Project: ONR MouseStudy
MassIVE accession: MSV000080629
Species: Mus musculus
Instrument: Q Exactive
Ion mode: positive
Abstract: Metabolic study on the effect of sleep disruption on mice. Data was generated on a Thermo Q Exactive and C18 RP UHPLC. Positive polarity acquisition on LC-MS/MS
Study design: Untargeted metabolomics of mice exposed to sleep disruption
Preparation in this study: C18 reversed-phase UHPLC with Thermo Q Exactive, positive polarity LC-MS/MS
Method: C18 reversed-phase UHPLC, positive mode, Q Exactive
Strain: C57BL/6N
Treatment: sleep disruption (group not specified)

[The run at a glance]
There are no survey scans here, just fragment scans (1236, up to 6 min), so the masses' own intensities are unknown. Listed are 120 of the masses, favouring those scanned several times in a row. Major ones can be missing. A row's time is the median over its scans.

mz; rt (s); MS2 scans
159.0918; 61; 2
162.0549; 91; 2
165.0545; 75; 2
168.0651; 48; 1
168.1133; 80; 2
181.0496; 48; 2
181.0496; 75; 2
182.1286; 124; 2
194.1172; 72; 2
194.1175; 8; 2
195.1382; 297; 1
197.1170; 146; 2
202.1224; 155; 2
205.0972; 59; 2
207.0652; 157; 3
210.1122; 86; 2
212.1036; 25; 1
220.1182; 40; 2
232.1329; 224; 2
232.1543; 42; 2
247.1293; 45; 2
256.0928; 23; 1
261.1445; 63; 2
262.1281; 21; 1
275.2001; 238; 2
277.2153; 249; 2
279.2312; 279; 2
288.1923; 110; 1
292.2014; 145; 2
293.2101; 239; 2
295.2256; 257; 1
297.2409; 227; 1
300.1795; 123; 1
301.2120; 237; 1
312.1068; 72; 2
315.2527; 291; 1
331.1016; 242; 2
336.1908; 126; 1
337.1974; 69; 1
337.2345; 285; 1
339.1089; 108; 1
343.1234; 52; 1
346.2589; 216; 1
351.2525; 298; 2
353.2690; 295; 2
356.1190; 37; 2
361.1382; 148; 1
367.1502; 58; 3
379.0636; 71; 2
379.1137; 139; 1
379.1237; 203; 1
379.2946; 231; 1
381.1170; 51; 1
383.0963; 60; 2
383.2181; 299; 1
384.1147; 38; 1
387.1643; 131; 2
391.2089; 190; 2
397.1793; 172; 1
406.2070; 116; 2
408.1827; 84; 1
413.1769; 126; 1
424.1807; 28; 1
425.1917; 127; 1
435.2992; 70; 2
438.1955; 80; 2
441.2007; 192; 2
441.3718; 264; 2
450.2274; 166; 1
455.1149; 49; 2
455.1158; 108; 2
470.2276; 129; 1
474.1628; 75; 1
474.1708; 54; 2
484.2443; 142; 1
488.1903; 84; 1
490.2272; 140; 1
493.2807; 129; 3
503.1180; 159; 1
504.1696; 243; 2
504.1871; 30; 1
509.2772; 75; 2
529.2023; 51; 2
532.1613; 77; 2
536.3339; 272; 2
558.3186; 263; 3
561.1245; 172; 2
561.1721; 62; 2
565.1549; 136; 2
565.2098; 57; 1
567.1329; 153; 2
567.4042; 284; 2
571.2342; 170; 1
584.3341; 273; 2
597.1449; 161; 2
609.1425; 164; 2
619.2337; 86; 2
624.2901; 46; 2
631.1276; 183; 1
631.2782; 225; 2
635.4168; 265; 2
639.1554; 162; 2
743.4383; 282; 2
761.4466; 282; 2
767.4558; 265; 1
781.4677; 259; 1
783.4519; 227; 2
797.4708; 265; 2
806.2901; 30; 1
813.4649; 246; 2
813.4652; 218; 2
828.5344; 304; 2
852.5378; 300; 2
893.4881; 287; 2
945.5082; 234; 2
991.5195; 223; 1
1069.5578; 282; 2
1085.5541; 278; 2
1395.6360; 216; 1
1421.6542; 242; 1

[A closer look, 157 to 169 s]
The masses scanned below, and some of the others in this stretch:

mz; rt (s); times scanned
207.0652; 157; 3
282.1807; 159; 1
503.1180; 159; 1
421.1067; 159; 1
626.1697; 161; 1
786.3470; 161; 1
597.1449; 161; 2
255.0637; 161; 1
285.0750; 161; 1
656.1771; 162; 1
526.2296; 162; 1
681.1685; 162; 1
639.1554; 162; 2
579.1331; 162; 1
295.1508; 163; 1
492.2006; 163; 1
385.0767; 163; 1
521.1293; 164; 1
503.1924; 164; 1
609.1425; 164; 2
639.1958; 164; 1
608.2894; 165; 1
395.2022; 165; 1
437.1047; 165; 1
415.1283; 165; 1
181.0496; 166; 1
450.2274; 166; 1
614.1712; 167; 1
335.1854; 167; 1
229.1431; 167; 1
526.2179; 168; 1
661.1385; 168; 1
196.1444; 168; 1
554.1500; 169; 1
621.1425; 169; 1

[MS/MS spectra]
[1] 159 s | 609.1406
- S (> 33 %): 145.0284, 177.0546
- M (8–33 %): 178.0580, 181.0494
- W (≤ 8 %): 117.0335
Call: Tentative composition C27H29O16+.
Fragment ions:
181.0494: C9H9O4+
177.0546: C10H9O3+
145.0284: C9H5O2+
117.0335: C8H5O+

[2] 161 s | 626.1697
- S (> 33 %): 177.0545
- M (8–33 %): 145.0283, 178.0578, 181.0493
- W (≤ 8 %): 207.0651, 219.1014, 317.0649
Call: Likely formula C27H28O16 ([M+NH4]+, ion C27H32NO16+).
Fragment ions:
317.0649: C16H13O7+
219.1014: C13H15O3+
207.0651: C11H11O4+
181.0493: C9H9O4+
177.0545: C10H9O3+
145.0283: C9H5O2+

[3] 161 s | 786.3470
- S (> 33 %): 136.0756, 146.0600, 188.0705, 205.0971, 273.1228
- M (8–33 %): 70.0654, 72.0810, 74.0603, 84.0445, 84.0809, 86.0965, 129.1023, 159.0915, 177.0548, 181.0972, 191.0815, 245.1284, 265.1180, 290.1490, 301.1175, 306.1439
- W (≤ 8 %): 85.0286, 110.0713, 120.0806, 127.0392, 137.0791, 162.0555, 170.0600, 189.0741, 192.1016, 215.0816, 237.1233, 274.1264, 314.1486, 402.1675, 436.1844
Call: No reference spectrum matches. No confident formula. Small ions: 159.0915 C10H11N2+, 129.1023 C6H13N2O+, 127.0392 C6H7O3+, 120.0806 C8H10N+, 86.0965 C5H12N+, 85.0286 C4H5O2+, 84.0809 C5H10N+, 84.0445 C4H6NO+, 74.0603 C3H8NO+, 72.0810 C4H10N+, 70.0654 C4H8N+. Often a marker: 159.0915 (tryptophan immonium), 86.0965 (leucine or isoleucine immonium), 70.0654 (proline immonium); isomers are possible.

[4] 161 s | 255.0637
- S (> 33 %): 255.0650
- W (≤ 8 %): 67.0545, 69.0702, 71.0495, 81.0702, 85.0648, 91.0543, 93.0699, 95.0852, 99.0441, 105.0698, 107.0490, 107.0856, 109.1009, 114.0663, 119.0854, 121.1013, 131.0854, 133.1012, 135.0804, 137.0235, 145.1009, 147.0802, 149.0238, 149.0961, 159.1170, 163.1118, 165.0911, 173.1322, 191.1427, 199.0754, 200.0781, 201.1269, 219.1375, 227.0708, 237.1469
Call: Ion formula C15H11O4+; adduct and structure open. May be an in-source fragment.

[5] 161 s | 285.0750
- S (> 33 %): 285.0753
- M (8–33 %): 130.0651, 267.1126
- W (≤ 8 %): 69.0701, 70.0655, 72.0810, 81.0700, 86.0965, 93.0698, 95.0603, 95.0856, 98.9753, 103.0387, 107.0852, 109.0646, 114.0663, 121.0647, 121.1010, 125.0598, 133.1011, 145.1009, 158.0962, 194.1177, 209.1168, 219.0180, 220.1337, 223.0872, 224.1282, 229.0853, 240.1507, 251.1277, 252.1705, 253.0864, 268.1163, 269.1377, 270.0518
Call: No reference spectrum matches. No confident formula. Small ions: 145.1009 C11H13+, 133.1011 C10H13+, 130.0651 C9H8N+, 125.0598 C7H9O2+, 103.0387 C4H7O3+, 95.0856 C7H11+, 95.0603 C5H7N2+, 93.0698 C7H9+, 86.0965 C5H12N+, 81.0700 C6H9+, 72.0810 C4H10N+, 70.0655 C4H8N+, 69.0701 C5H9+. Often a marker: 130.0651 (indole methylene), 86.0965 (leucine or isoleucine immonium); isomers are possible.

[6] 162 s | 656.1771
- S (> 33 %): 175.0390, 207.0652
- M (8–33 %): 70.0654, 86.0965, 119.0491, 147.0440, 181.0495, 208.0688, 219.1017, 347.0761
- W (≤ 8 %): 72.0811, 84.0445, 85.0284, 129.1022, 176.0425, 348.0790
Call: Tentative composition C28H34NO17+.
Fragment ions:
347.0761: C17H15O8+
219.1017: C13H15O3+
207.0652: C11H11O4+
181.0495: C9H9O4+
175.0390: C10H7O3+
147.0440: C9H7O2+
119.0491: C8H7O+
85.0284: C4H5O2+

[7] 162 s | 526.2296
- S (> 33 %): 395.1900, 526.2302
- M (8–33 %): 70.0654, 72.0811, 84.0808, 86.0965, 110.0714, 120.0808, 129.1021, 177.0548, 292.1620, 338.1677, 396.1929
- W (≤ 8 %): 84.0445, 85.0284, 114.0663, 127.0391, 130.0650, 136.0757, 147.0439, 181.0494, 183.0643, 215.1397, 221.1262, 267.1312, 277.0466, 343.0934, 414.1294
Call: Tentative composition C21H37N5NaO7S+.
Fragment ions:
526.2302: C21H37N5NaO7S+ (precursor)
414.1294: C15H25N3NaO7S+ loss of C6H12N2
395.1900: C16H28N4NaO6+ loss of C5H9NOS
343.0934: C12H20N2NaO6S+ loss of C9H17N3O
221.1262: C10H18N2NaO2+
177.0548: C10H9O3+
147.0439: C9H7O2+
136.0757: C8H10NO+
130.0650: C9H8N+
129.1021: C6H13N2O+
127.0391: C6H7O3+
120.0808: C8H10N+
114.0663: C4H8N3O+
110.0714: C5H8N3+
86.0965: C5H12N+
85.0284: C4H5O2+
84.0808: C5H10N+
84.0445: C4H6NO+
72.0811: C4H10N+
70.0654: C4H8N+

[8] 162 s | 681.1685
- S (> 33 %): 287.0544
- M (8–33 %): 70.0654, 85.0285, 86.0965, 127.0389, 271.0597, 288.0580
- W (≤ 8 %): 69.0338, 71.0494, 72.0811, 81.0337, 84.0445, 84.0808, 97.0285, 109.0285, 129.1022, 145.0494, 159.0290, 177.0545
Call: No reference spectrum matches. No confident formula. Small ions: 109.0285 C6H5O2+, 97.0285 C5H5O2+, 86.0965 C5H12N+, 85.0285 C4H5O2+, 84.0808 C5H10N+, 84.0445 C4H6NO+, 81.0337 C5H5O+, 72.0811 C4H10N+, 70.0654 C4H8N+. Often a marker: 70.0654 (proline immonium); isomers are possible.

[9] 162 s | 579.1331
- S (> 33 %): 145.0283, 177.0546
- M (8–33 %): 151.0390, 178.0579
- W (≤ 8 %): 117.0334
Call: Tentative composition C26H27O15+.
Fragment ions:
177.0546: C10H9O3+
151.0390: C8H7O3+
145.0283: C9H5O2+
117.0334: C8H5O+

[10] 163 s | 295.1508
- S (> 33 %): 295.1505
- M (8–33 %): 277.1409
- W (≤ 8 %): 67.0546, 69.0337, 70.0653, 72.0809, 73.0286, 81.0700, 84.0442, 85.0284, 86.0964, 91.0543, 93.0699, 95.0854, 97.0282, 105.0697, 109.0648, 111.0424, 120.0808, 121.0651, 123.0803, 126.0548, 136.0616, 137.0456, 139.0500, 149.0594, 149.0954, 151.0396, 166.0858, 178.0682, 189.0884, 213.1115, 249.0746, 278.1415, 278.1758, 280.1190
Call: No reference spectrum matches. Candidate ion formulas, none certain: C11H23N2O7+, score 0.11. Neutral losses: H2O to 277.1409. Small ions: 105.0697 C8H9+, 95.0854 C7H11+, 93.0699 C7H9+, 91.0543 C7H7+, 86.0964 C5H12N+, 85.0284 C4H5O2+, 84.0442 C4H6NO+, 81.0700 C6H9+, 73.0286 C3H5O2+, 72.0809 C4H10N+, 70.0653 C4H8N+, 69.0337 C4H5O+, 67.0546 C5H7+. Often a marker: 86.0964 (leucine or isoleucine immonium); isomers are possible.

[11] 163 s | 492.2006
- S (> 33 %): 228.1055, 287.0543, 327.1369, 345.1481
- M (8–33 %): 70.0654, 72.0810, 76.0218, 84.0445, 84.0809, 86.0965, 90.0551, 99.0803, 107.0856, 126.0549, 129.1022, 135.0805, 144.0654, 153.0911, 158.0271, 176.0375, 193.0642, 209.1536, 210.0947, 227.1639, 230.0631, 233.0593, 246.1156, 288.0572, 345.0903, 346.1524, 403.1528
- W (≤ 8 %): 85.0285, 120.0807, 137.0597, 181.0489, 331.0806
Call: Tentative composition C20H34N3O9S+.
Fragment ions:
403.1528: C17H27N2O7S+ loss of C3H7NO2
345.1481: C15H25N2O5S+ loss of C5H9NO4
345.0903: C17H17N2O4S+
331.0806: C9H19N2O9S+ loss of C11H15N
327.1369: C15H23N2O4S+ loss of C5H11NO5
287.0543: C7H15N2O8S+
246.1156: C11H20NO3S+
228.1055: C11H18NO2S+
227.1639: C13H23O3+
210.0947: C11H16NOS+
209.1536: C13H21O2+
181.0489: C9H9O4+
176.0375: C6H10NO3S+
158.0271: C6H8NO2S+
153.0911: C9H13O2+
144.0654: C6H10NO3+
137.0597: C8H9O2+
135.0805: C9H11O+
129.1022: C6H13N2O+
126.0549: C6H8NO2+
120.0807: C8H10N+
107.0856: C8H11+
99.0803: C6H11O+
90.0551: C3H8NO2+
86.0965: C5H12N+
85.0285: C4H5O2+
84.0809: C5H10N+
84.0445: C4H6NO+
76.0218: C2H6NS+
72.0810: C4H10N+
70.0654: C4H8N+

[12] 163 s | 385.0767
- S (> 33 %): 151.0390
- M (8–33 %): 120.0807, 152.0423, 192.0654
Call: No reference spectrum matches. Candidate ion formulas, none certain: C20H18ClN2O2S+, score 0.24. Small ions: 120.0807 C8H10N+.

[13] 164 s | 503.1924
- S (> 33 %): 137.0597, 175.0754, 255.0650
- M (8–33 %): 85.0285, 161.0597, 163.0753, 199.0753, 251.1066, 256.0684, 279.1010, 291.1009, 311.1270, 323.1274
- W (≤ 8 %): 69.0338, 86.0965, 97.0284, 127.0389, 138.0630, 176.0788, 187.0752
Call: [M+H-H2O]+ of C26H32O11; a weak lead is Dehydrodiconiferyl alcohol 4-O-beta-D-glucopyranoside, COc1cc(C2Oc3c(OC)cc(C=CCO)cc3C2CO)ccc1OC1OC(CO)C(O)C(O)C1O or something close to it.
Possible structures for C26H32O11 [M+H-H2O]+ (probability):
Dehydrodiconiferyl alcohol 4-O-beta-D-glucopyranoside, COc1cc(C2Oc3c(OC)cc(C=CCO)cc3C2CO)ccc1OC1OC(CO)C(O)C(O)C1O 34%
other 66%
Fragment ions:
323.1274: C20H19O4+ loss of C6H12O6
311.1270: C19H19O4+ loss of C7H12O6
291.1009: C19H15O3+
279.1010: C18H15O3+
255.0650: C15H11O4+
251.1066: C17H15O2+
199.0753: C13H11O2+
187.0752: C12H11O2+
175.0754: C11H11O2+
163.0753: C10H11O2+
161.0597: C10H9O2+
137.0597: C8H9O2+
127.0389: C6H7O3+
97.0284: C5H5O2+
85.0285: C4H5O2+
69.0338: C4H5O+

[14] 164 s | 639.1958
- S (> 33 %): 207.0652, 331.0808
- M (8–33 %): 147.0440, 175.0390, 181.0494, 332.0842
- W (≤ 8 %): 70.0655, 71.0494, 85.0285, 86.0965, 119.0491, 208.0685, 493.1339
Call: Likely formula C29H34O16 ([M+H]+, ion C29H35O16+). Class: Flavonoids.
Fragment ions:
493.1339: C23H25O12+ loss of C6H10O4
331.0808: C17H15O7+
207.0652: C11H11O4+
181.0494: C9H9O4+
175.0390: C10H7O3+
147.0440: C9H7O2+
119.0491: C8H7O+
85.0285: C4H5O2+
71.0494: C4H7O+

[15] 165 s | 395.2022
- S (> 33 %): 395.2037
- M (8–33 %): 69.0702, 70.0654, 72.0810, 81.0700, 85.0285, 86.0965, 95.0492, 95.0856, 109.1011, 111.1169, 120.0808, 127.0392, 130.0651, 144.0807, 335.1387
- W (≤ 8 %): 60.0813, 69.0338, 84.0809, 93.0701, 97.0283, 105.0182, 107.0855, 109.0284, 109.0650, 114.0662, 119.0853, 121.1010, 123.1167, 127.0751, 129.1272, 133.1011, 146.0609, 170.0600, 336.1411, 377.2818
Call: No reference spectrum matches. No confident formula. Small ions: 144.0807 C10H10N+, 133.1011 C10H13+, 130.0651 C9H8N+, 127.0392 C6H7O3+, 123.1167 C9H15+, 121.1010 C9H13+, 120.0808 C8H10N+, 119.0853 C9H11+, 111.1169 C8H15+, 109.1011 C8H13+, 109.0650 C7H9O+, 107.0855 C8H11+, 105.0182 C3H5O4+, 95.0856 C7H11+, 95.0492 C6H7O+, 93.0701 C7H9+, 86.0965 C5H12N+, 85.0285 C4H5O2+, 84.0809 C5H10N+, 81.0700 C6H9+, 72.0810 C4H10N+, 70.0654 C4H8N+, 69.0702 C5H9+, 69.0338 C4H5O+, 60.0813 C3H10N+. Often a marker: 130.0651 (indole methylene), 120.0808 (phenylalanine immonium), 86.0965 (leucine or isoleucine immonium); isomers are possible.

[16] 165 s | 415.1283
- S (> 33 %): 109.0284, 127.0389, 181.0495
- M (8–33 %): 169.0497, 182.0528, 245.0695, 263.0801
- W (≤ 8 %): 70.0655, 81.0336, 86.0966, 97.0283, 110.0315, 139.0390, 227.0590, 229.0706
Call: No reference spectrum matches. Candidate ion formulas, none certain: C16H23N4O7S+, score 0.16. Small ions: 86.0966 C5H12N+, 81.0336 C5H5O+.

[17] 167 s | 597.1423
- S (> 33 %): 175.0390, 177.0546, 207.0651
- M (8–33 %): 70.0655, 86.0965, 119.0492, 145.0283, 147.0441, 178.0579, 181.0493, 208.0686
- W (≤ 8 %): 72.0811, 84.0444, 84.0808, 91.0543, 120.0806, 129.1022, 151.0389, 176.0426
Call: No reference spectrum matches. No confident formula. Small ions: 120.0806 C8H10N+, 86.0965 C5H12N+, 84.0808 C5H10N+, 84.0444 C4H6NO+, 72.0811 C4H10N+, 70.0655 C4H8N+. Often a marker: 70.0655 (proline immonium); isomers are possible.

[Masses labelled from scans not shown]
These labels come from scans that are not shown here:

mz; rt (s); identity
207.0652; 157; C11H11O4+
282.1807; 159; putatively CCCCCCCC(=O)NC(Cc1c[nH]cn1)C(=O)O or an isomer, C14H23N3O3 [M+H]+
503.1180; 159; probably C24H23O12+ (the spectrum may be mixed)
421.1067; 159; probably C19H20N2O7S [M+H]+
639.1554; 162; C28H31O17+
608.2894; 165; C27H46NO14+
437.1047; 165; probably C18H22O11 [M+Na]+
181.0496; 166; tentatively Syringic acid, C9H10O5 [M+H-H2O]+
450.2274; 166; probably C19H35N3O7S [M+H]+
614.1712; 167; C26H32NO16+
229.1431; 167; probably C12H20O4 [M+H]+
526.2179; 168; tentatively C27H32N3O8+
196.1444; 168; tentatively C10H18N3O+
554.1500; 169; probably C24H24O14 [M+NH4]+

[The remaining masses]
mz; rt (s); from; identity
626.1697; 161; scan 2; probably C27H28O16 [M+NH4]+
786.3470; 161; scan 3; no label
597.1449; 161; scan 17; no label
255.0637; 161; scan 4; probably C15H11O4+
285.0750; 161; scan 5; no label
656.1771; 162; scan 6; tentatively C28H34NO17+
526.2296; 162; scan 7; tentatively C21H37N5NaO7S+
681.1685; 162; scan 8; no label
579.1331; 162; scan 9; tentatively C26H27O15+
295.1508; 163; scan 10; no label
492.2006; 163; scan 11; tentatively C20H34N3O9S+
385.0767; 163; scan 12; no label
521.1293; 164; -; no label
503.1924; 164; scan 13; tentatively Dehydrodiconiferyl alcohol 4-O-beta-D-glucopyranoside or an isomer, C26H32O11 [M+H-H2O]+
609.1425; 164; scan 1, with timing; probably [M+H]+ of the molecule that gives 626.1697 (C27H28O16)
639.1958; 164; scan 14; probably C29H34O16 [M+H]+
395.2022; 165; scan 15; no label
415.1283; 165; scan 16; no label
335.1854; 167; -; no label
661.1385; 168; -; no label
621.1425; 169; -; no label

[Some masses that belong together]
- At 161 s, 2 masses probably come from one molecule, C27H28O16: 626.1697 [M+NH4]+ and 609.1425 [M+H]+.